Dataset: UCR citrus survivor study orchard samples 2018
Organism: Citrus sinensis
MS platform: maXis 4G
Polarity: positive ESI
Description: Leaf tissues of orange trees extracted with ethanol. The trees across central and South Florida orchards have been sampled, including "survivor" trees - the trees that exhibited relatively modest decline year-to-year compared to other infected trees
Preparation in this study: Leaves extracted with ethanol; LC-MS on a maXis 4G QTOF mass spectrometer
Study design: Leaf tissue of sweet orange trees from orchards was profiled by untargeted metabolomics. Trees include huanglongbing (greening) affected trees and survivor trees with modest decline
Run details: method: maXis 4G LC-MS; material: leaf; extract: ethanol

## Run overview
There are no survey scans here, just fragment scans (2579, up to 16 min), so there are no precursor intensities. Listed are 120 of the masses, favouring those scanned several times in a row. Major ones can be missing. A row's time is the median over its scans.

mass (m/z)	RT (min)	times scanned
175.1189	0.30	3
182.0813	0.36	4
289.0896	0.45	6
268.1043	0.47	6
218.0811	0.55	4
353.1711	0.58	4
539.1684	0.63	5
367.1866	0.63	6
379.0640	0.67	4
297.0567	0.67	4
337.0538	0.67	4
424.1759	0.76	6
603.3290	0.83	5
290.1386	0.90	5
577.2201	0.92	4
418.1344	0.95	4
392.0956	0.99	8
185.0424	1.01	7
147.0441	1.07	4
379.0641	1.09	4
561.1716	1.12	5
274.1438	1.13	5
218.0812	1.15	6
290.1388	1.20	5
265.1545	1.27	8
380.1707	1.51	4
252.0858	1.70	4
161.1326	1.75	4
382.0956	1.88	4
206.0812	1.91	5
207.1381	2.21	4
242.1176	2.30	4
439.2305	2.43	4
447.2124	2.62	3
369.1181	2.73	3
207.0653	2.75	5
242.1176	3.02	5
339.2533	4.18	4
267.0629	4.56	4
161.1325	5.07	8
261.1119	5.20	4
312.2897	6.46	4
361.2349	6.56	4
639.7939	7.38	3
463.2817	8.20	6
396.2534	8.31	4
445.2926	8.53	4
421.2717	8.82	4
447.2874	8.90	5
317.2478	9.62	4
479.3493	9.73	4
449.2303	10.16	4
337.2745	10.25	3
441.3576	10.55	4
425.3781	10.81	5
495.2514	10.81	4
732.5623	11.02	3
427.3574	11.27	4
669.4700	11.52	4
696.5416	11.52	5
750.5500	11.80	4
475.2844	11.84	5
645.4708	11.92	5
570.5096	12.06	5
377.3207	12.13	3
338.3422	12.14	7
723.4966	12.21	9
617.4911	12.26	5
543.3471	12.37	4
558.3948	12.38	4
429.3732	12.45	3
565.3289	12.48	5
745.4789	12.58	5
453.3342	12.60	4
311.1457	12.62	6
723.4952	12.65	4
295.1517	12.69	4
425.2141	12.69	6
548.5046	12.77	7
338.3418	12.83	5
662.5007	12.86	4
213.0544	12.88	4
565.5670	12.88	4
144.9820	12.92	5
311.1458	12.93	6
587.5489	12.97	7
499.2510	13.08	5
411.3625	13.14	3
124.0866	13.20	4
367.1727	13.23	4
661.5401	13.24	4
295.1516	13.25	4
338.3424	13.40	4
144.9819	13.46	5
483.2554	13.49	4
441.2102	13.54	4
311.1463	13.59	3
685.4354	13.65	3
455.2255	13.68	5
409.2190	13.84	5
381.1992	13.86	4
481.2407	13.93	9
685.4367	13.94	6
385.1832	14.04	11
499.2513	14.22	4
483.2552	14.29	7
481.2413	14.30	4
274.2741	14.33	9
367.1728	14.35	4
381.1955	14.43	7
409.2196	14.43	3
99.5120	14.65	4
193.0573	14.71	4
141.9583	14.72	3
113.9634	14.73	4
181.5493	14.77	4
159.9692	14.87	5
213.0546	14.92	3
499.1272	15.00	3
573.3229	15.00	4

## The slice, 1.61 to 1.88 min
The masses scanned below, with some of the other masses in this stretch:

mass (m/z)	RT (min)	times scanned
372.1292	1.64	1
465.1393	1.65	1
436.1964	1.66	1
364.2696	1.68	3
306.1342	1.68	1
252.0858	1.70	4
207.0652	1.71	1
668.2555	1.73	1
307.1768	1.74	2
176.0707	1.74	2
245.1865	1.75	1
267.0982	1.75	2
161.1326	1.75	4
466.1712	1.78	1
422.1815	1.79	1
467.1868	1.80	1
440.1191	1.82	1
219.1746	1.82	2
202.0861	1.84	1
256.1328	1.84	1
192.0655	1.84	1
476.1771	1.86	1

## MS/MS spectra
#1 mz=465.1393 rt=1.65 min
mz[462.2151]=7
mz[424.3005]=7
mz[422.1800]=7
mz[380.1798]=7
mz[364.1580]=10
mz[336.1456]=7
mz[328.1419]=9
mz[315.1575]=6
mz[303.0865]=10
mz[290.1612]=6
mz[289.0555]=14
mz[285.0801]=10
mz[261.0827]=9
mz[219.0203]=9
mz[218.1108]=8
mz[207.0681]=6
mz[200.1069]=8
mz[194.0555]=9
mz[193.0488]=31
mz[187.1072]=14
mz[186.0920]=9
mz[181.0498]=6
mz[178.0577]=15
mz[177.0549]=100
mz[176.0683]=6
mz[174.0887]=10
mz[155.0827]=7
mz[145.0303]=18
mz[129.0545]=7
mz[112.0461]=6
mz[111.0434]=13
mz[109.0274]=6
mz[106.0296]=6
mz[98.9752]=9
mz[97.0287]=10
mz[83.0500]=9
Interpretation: Ion formula C22H25O11+; adduct and structure open.
Fragment ions: 315.1575 = C19H23O4+ loss of C3H2O7 | 303.0865 = C16H15O6+ loss of C6H10O5 | 289.0555 = C11H13O9+ loss of C11H12O2 | 285.0801 = C9H17O10+ loss of C13H8O | 261.0827 = C7H17O10+ | 193.0488 = C10H9O4+ | 181.0498 = C9H9O4+ | 177.0549 = C10H9O3+ | 129.0545 = C6H9O3+ | 111.0434 = C6H7O2+ | 109.0274 = C6H5O2+ | 97.0287 = C5H5O2+ | 83.0500 = C5H7O+

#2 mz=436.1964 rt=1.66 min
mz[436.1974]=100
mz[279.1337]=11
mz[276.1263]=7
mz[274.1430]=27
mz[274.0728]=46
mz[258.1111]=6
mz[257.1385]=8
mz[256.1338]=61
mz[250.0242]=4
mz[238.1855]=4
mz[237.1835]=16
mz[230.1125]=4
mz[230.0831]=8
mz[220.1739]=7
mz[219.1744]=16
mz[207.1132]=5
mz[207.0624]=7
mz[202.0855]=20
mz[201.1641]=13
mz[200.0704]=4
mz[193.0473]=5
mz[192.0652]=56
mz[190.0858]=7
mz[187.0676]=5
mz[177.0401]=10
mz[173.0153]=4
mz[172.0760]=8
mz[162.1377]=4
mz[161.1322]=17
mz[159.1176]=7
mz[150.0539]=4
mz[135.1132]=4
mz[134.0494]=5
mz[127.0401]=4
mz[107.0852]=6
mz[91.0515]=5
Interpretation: Tentative composition C22H30NO8+.
Fragment ions: 436.1974 = precursor | 274.1430 = C16H20NO3+ loss of C6H10O5 | 258.1111 = C12H18O6+• | 256.1338 = C16H18NO2+ loss of C6H12O6 | 219.1744 = C15H23O+ | 202.0855 = C12H12NO2+ | 201.1641 = C15H21+ | 200.0704 = C12H10NO2+ | 192.0652 = C10H10NO3+ | 190.0858 = C11H12NO2+ | 177.0401 = C6H9O6+ | 172.0760 = C11H10NO+ | 161.1322 = C12H17+ | 159.1176 = C12H15+ | 107.0852 = C8H11+

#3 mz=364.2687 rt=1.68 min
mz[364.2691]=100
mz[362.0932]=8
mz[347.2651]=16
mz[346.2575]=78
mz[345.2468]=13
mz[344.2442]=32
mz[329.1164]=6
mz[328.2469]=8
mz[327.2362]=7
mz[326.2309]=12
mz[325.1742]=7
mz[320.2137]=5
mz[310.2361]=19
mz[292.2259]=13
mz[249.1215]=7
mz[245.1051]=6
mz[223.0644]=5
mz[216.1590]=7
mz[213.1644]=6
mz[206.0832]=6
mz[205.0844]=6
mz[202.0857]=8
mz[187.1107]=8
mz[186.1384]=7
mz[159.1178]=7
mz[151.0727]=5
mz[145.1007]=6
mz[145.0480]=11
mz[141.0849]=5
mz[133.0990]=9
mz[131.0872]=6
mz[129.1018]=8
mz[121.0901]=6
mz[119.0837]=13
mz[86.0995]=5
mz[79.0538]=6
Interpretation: C18H38NO6+; most likely C18H37NO6 as [M+H]+. No structure assigned. This scan alone may not settle the call.
Fragment ions: 364.2691 = precursor | 346.2575 = C18H36NO5+ loss of H2O | 328.2469 = C18H34NO4+ loss of 2 H2O | 310.2361 = C18H32NO3+ loss of 3 H2O | 292.2259 = C18H30NO2+ | 216.1590 = C11H22NO3+ loss of C7H16O3 | 145.1007 = C11H13+ | 79.0538 = C6H7+
Chance of each structure for C18H37NO6 [M+H]+: OCCCC(O)CCCCCCCCC(O)C1NC(CO)C(O)C1O: 10% | OCCCC(O)C(O)CCCCCCCCC1NC(CO)C(O)C1O: 4% | OCCCCC(O)CCCCCCCC(O)C1NC(CO)C(O)C1O (in silico): 4% | not listed: 82%

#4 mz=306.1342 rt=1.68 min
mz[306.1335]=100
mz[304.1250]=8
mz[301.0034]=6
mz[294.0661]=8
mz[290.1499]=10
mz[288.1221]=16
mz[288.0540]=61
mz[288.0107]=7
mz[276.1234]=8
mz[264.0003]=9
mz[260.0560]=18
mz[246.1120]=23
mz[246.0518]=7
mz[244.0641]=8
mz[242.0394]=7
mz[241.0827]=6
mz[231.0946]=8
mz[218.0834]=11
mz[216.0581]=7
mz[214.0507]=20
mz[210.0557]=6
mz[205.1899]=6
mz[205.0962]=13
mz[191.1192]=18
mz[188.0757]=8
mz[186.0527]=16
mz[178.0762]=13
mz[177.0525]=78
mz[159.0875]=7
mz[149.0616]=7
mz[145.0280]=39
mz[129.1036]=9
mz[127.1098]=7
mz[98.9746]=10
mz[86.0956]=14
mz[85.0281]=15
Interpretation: Tentative composition C16H20NO5+.

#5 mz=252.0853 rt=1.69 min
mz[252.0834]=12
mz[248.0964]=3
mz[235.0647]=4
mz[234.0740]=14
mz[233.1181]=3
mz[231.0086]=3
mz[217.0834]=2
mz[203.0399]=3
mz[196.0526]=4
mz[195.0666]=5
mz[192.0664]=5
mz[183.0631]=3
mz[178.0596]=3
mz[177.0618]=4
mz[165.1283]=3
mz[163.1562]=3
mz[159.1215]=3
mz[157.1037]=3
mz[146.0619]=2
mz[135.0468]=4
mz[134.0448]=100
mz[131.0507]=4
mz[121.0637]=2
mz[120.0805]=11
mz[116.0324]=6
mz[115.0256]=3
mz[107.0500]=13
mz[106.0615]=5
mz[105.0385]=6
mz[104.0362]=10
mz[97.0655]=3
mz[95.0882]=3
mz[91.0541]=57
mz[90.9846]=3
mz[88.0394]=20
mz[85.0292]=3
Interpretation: Likely Phenylacetylaspartic acid, O=C(O)CC(NC(=O)Cc1ccccc1)C(=O)O (C12H13NO5, [M+H]+).
Fragment ions: 192.0664 = C10H10NO3+ (piece *C(NC(=O)Cc1ccccc1)C(=O)O) | 134.0448 = C4H8NO4+ (piece *NC(CC(=O)O)C(=O)O) | 120.0805 = C8H10N+ loss of C4H4O5 | 107.0500 = C7H7O+ loss of C5H7NO4 | 91.0541 = C7H7+ benzyl/tropylium | 88.0394 = C3H6NO2+ loss of C9H8O3
Chance of each structure for C12H13NO5 [M+H]+: Phenylacetylaspartic acid, O=C(O)CC(NC(=O)Cc1ccccc1)C(=O)O: 86% | not listed: 14%

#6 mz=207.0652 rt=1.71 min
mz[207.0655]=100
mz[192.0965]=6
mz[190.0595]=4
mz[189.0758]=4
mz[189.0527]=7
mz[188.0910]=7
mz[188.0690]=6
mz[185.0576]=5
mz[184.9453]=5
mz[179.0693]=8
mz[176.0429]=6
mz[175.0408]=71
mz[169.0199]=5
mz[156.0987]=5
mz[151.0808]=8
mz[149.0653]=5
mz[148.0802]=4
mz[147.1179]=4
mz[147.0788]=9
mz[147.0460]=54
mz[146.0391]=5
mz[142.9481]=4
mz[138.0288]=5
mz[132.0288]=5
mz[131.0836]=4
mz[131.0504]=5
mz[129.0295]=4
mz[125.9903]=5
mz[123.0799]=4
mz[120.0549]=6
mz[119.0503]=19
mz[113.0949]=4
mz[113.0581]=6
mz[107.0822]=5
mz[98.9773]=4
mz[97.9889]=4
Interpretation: Ion formula C11H11O4+; adduct and structure open.

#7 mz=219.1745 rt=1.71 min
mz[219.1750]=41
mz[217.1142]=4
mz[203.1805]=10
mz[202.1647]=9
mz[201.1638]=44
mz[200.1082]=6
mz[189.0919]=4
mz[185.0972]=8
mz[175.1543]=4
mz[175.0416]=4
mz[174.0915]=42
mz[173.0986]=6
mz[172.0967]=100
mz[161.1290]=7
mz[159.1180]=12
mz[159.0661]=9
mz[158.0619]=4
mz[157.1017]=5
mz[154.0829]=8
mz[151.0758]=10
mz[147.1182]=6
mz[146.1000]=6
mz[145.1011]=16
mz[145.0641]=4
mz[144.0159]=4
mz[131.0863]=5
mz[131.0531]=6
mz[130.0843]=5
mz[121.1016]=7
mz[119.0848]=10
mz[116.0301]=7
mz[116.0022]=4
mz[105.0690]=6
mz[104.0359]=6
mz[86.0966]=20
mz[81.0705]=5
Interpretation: Losses from the precursor: H2O to 201.1638. By mass alone: 145.1011 C11H13+, 121.1016 C9H13+, 119.0848 C9H11+, 105.0690 C8H9+, 81.0705 C6H9+.

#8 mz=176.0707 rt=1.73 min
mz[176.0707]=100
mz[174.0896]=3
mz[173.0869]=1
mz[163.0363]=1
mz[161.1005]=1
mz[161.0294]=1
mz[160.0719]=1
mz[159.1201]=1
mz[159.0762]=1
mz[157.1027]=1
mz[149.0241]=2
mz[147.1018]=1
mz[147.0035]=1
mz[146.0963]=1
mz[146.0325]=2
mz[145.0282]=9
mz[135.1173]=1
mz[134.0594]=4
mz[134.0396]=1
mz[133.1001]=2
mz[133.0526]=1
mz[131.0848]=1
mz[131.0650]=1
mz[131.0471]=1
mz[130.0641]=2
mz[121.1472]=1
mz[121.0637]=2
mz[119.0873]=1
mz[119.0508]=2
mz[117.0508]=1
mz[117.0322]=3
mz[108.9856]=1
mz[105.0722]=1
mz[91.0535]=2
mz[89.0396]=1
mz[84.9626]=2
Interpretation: C10H10NO2+; most likely C10H9NO2 as [M+H]+. No structure assigned.

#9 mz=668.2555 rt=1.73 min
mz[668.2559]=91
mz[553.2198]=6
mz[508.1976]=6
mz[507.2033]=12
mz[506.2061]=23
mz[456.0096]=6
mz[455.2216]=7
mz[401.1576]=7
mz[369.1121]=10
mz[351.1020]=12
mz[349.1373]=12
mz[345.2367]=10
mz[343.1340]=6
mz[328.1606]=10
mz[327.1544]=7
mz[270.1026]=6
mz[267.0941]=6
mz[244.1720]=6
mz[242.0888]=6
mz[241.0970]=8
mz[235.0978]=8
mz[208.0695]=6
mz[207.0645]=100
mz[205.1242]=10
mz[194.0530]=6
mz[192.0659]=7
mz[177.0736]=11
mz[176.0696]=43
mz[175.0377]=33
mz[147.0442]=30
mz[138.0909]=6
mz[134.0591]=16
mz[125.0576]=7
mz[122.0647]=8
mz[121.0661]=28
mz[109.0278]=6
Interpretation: Tentative composition C31H42NO15+. This scan alone may not settle the call.
Fragment ions: 668.2559 = precursor | 508.1976 = C28H30NO8+ | 507.2033 = C29H31O8+ | 455.2216 = C30H31O4+ | 401.1576 = C22H25O7+ | 351.1020 = C24H15O3+ | 349.1373 = C14H23NO9+• | 343.1340 = C23H19O3+ | 328.1606 = C12H26NO9+ | 207.0645 = C11H11O4+ | 192.0659 = C10H10NO3+ | 176.0696 = C10H10NO2+ | 147.0442 = C9H7O2+ | 138.0909 = C8H12NO+ | 134.0591 = C8H8NO+ | 109.0278 = C6H5O2+

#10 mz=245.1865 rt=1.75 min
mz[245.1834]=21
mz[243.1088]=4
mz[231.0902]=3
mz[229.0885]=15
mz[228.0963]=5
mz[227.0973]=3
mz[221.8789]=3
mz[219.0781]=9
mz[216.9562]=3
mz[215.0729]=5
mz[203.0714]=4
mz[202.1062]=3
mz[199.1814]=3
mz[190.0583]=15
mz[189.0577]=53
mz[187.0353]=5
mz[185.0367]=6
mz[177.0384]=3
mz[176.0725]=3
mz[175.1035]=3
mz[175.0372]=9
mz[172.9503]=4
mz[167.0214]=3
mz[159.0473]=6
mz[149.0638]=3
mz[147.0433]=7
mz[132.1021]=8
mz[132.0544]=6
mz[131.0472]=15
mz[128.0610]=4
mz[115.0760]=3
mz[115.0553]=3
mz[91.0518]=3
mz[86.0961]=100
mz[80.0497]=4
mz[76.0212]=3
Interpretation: C12H25N2O3+; most likely C12H24N2O3 as [M+H]+. No structure assigned. Likely class: Carboxylic acids and derivatives.
Fragment ions: 245.1834 = precursor | 132.1021 = C6H14NO2+ loss of C6H11NO | 86.0961 = C5H12N+ loss of C7H13NO3
Chance of each structure for C12H24N2O3 [M+H]+: Leucylleucine, CC(C)CC(N)C(=O)NC(CC(C)C)C(=O)O: 25% | H-Leu-Ile-OH, CCC(C)C(NC(=O)C(N)CC(C)C)C(=O)O: 8% | H-Ile-Leu-OH, CCC(C)C(N)C(=O)NC(CC(C)C)C(=O)O: 4% | not listed: 63%

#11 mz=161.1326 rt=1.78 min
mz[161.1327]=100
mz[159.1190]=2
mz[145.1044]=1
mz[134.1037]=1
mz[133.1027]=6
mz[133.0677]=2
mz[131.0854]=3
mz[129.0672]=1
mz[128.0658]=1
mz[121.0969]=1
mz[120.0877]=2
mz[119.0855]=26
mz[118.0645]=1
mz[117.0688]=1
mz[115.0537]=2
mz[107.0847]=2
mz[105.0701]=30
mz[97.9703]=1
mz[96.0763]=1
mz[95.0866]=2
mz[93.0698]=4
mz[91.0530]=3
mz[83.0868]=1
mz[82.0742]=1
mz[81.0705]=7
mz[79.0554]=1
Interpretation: Ion formula C12H17+; adduct and structure open. This scan alone may not settle the call.
Fragment ions: 161.1327 = precursor | 131.0854 = C10H11+ loss of C2H6 | 119.0855 = C9H11+ loss of C3H6 | 107.0847 = C8H11+ loss of C4H6 | 105.0701 = C8H9+ loss of C4H8 | 93.0698 = C7H9+ loss of C5H8 | 81.0705 = C6H9+ loss of C6H8

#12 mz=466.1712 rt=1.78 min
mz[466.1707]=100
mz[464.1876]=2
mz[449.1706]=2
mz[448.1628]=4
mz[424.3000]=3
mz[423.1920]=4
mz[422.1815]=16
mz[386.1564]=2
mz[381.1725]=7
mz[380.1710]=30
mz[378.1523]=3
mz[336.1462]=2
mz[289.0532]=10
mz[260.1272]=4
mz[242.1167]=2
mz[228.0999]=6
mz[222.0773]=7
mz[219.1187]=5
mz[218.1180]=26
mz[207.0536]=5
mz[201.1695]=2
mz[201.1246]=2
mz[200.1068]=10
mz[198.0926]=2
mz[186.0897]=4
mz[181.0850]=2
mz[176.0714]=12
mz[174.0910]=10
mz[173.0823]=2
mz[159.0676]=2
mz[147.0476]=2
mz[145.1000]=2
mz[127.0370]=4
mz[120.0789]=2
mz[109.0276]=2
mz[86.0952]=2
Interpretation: Tentative composition C22H28NO10+.
Fragment ions: 466.1707 = precursor | 422.1815 = C21H28NO8+ loss of CO2 | 380.1710 = C19H26NO7+ loss of C3H2O3 | 260.1272 = C15H18NO3+ | 242.1167 = C15H16NO2+ | 228.0999 = C11H16O5+• | 218.1180 = C13H16NO2+ | 207.0536 = C10H9NO4+• | 200.1068 = C13H14NO+ | 181.0850 = C10H13O3+ | 176.0714 = C10H10NO2+ | 174.0910 = C11H12NO+ | 109.0276 = C6H5O2+

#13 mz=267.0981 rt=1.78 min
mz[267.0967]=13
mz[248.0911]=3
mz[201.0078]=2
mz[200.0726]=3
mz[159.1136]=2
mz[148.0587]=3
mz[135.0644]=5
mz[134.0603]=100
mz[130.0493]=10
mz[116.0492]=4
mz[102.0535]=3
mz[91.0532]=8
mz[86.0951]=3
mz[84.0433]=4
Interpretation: C12H15N2O5+; most likely C12H14N2O5 as [M+H]+. No structure assigned. Likely class: Carboxylic acids and derivatives.
Fragment ions: 267.0967 = precursor | 134.0603 = C8H8NO+ loss of C4H7NO4 | 130.0493 = C5H8NO3+ loss of C7H7NO2 | 91.0532 = C7H7+ loss of C5H8N2O5
Chance of each structure for C12H14N2O5 [M+H]+: CNc1ccccc1C(=O)NC(CC(=O)O)C(=O)O (in silico): 21% | not listed: 79%

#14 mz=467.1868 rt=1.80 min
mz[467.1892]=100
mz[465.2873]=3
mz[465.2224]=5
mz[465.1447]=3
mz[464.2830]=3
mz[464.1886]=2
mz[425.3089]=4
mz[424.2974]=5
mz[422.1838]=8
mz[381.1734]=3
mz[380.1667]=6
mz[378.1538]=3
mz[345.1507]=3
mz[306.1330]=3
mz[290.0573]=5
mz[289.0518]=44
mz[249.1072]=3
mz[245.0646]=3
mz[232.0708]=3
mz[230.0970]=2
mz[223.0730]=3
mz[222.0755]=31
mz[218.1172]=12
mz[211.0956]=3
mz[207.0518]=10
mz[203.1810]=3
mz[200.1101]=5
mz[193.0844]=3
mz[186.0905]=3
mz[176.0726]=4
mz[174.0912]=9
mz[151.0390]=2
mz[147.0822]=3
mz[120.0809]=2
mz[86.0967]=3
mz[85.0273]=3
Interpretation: By mass alone: 120.0809 C8H10N+, 86.0967 C5H12N+.

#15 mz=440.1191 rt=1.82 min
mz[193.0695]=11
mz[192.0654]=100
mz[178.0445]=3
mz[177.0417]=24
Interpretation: C19H22NO11+; most likely C19H21NO11 as [M+H]+. No structure assigned. Likely class: Organooxygen compounds.
Fragment ions: 192.0654 = C10H10NO3+ | 177.0417 = C9H7NO3+•

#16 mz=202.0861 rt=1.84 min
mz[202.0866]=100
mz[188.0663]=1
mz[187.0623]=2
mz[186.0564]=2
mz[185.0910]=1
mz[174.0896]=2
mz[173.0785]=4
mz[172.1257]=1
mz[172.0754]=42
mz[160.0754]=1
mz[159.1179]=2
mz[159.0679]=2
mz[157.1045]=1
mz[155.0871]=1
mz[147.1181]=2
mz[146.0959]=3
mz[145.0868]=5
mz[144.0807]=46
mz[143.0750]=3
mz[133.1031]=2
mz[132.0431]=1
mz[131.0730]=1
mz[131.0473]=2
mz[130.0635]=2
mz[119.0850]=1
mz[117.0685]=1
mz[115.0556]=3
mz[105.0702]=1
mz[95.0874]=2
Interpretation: Tentative composition C12H12NO2+. This scan alone may not settle the call.
Fragment ions: 202.0866 = precursor | 172.0754 = C11H10NO+ loss of CH2O | 146.0959 = C10H12N+ loss of C2O2 | 144.0807 = C10H10N+ loss of C2H2O2

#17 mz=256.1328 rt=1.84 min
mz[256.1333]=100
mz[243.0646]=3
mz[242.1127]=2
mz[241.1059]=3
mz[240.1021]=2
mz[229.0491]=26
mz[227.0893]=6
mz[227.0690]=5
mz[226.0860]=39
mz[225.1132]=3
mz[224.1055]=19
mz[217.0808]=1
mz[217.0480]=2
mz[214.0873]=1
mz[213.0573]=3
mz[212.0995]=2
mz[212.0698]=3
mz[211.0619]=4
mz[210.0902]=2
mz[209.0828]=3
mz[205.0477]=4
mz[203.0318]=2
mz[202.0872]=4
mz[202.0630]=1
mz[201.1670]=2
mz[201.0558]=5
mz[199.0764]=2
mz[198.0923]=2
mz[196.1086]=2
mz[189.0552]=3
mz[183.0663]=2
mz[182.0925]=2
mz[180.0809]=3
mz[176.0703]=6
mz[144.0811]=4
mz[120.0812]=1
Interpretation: Ion formula C16H18NO2+; adduct and structure open.

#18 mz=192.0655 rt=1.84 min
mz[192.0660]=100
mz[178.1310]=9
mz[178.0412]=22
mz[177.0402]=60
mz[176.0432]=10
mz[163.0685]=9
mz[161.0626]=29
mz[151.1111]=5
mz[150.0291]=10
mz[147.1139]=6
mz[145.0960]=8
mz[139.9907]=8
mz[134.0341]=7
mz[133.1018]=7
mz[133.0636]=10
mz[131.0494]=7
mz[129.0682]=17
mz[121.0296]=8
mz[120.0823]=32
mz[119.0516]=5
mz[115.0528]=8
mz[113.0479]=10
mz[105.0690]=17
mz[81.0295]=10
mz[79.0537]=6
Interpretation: Ion formula C10H10NO3+; adduct and structure open. This scan alone may not settle the call. Some main peaks are unassigned, so the spectrum may be mixed.

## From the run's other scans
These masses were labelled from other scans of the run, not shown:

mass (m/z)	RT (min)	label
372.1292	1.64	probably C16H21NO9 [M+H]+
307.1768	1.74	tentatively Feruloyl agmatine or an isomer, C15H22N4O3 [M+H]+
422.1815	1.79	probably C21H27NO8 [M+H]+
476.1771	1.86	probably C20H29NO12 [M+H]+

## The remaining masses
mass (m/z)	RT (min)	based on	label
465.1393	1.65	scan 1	C22H25O11+
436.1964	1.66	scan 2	tentatively C22H30NO8+
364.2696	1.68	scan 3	probably C18H37NO6 [M+H]+
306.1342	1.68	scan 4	tentatively C16H20NO5+
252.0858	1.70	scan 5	likely Phenylacetylaspartic acid, C12H13NO5 [M+H]+
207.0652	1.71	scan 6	probably C11H11O4+
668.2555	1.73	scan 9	tentatively C31H42NO15+
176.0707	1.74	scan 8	probably C10H9NO2 [M+H]+
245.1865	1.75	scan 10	probably C12H24N2O3 [M+H]+
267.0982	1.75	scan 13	probably C12H14N2O5 [M+H]+
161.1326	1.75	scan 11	probably C12H17+
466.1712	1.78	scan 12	tentatively C22H28NO10+
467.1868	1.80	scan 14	unknown
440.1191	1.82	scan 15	probably C19H21NO11 [M+H]+
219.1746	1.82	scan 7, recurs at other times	unknown (perhaps background, or a peak's tail)
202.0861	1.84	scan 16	tentatively C12H12NO2+
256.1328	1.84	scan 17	probably C16H18NO2+
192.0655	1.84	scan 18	probably C10H10NO3+ (the spectrum may be mixed)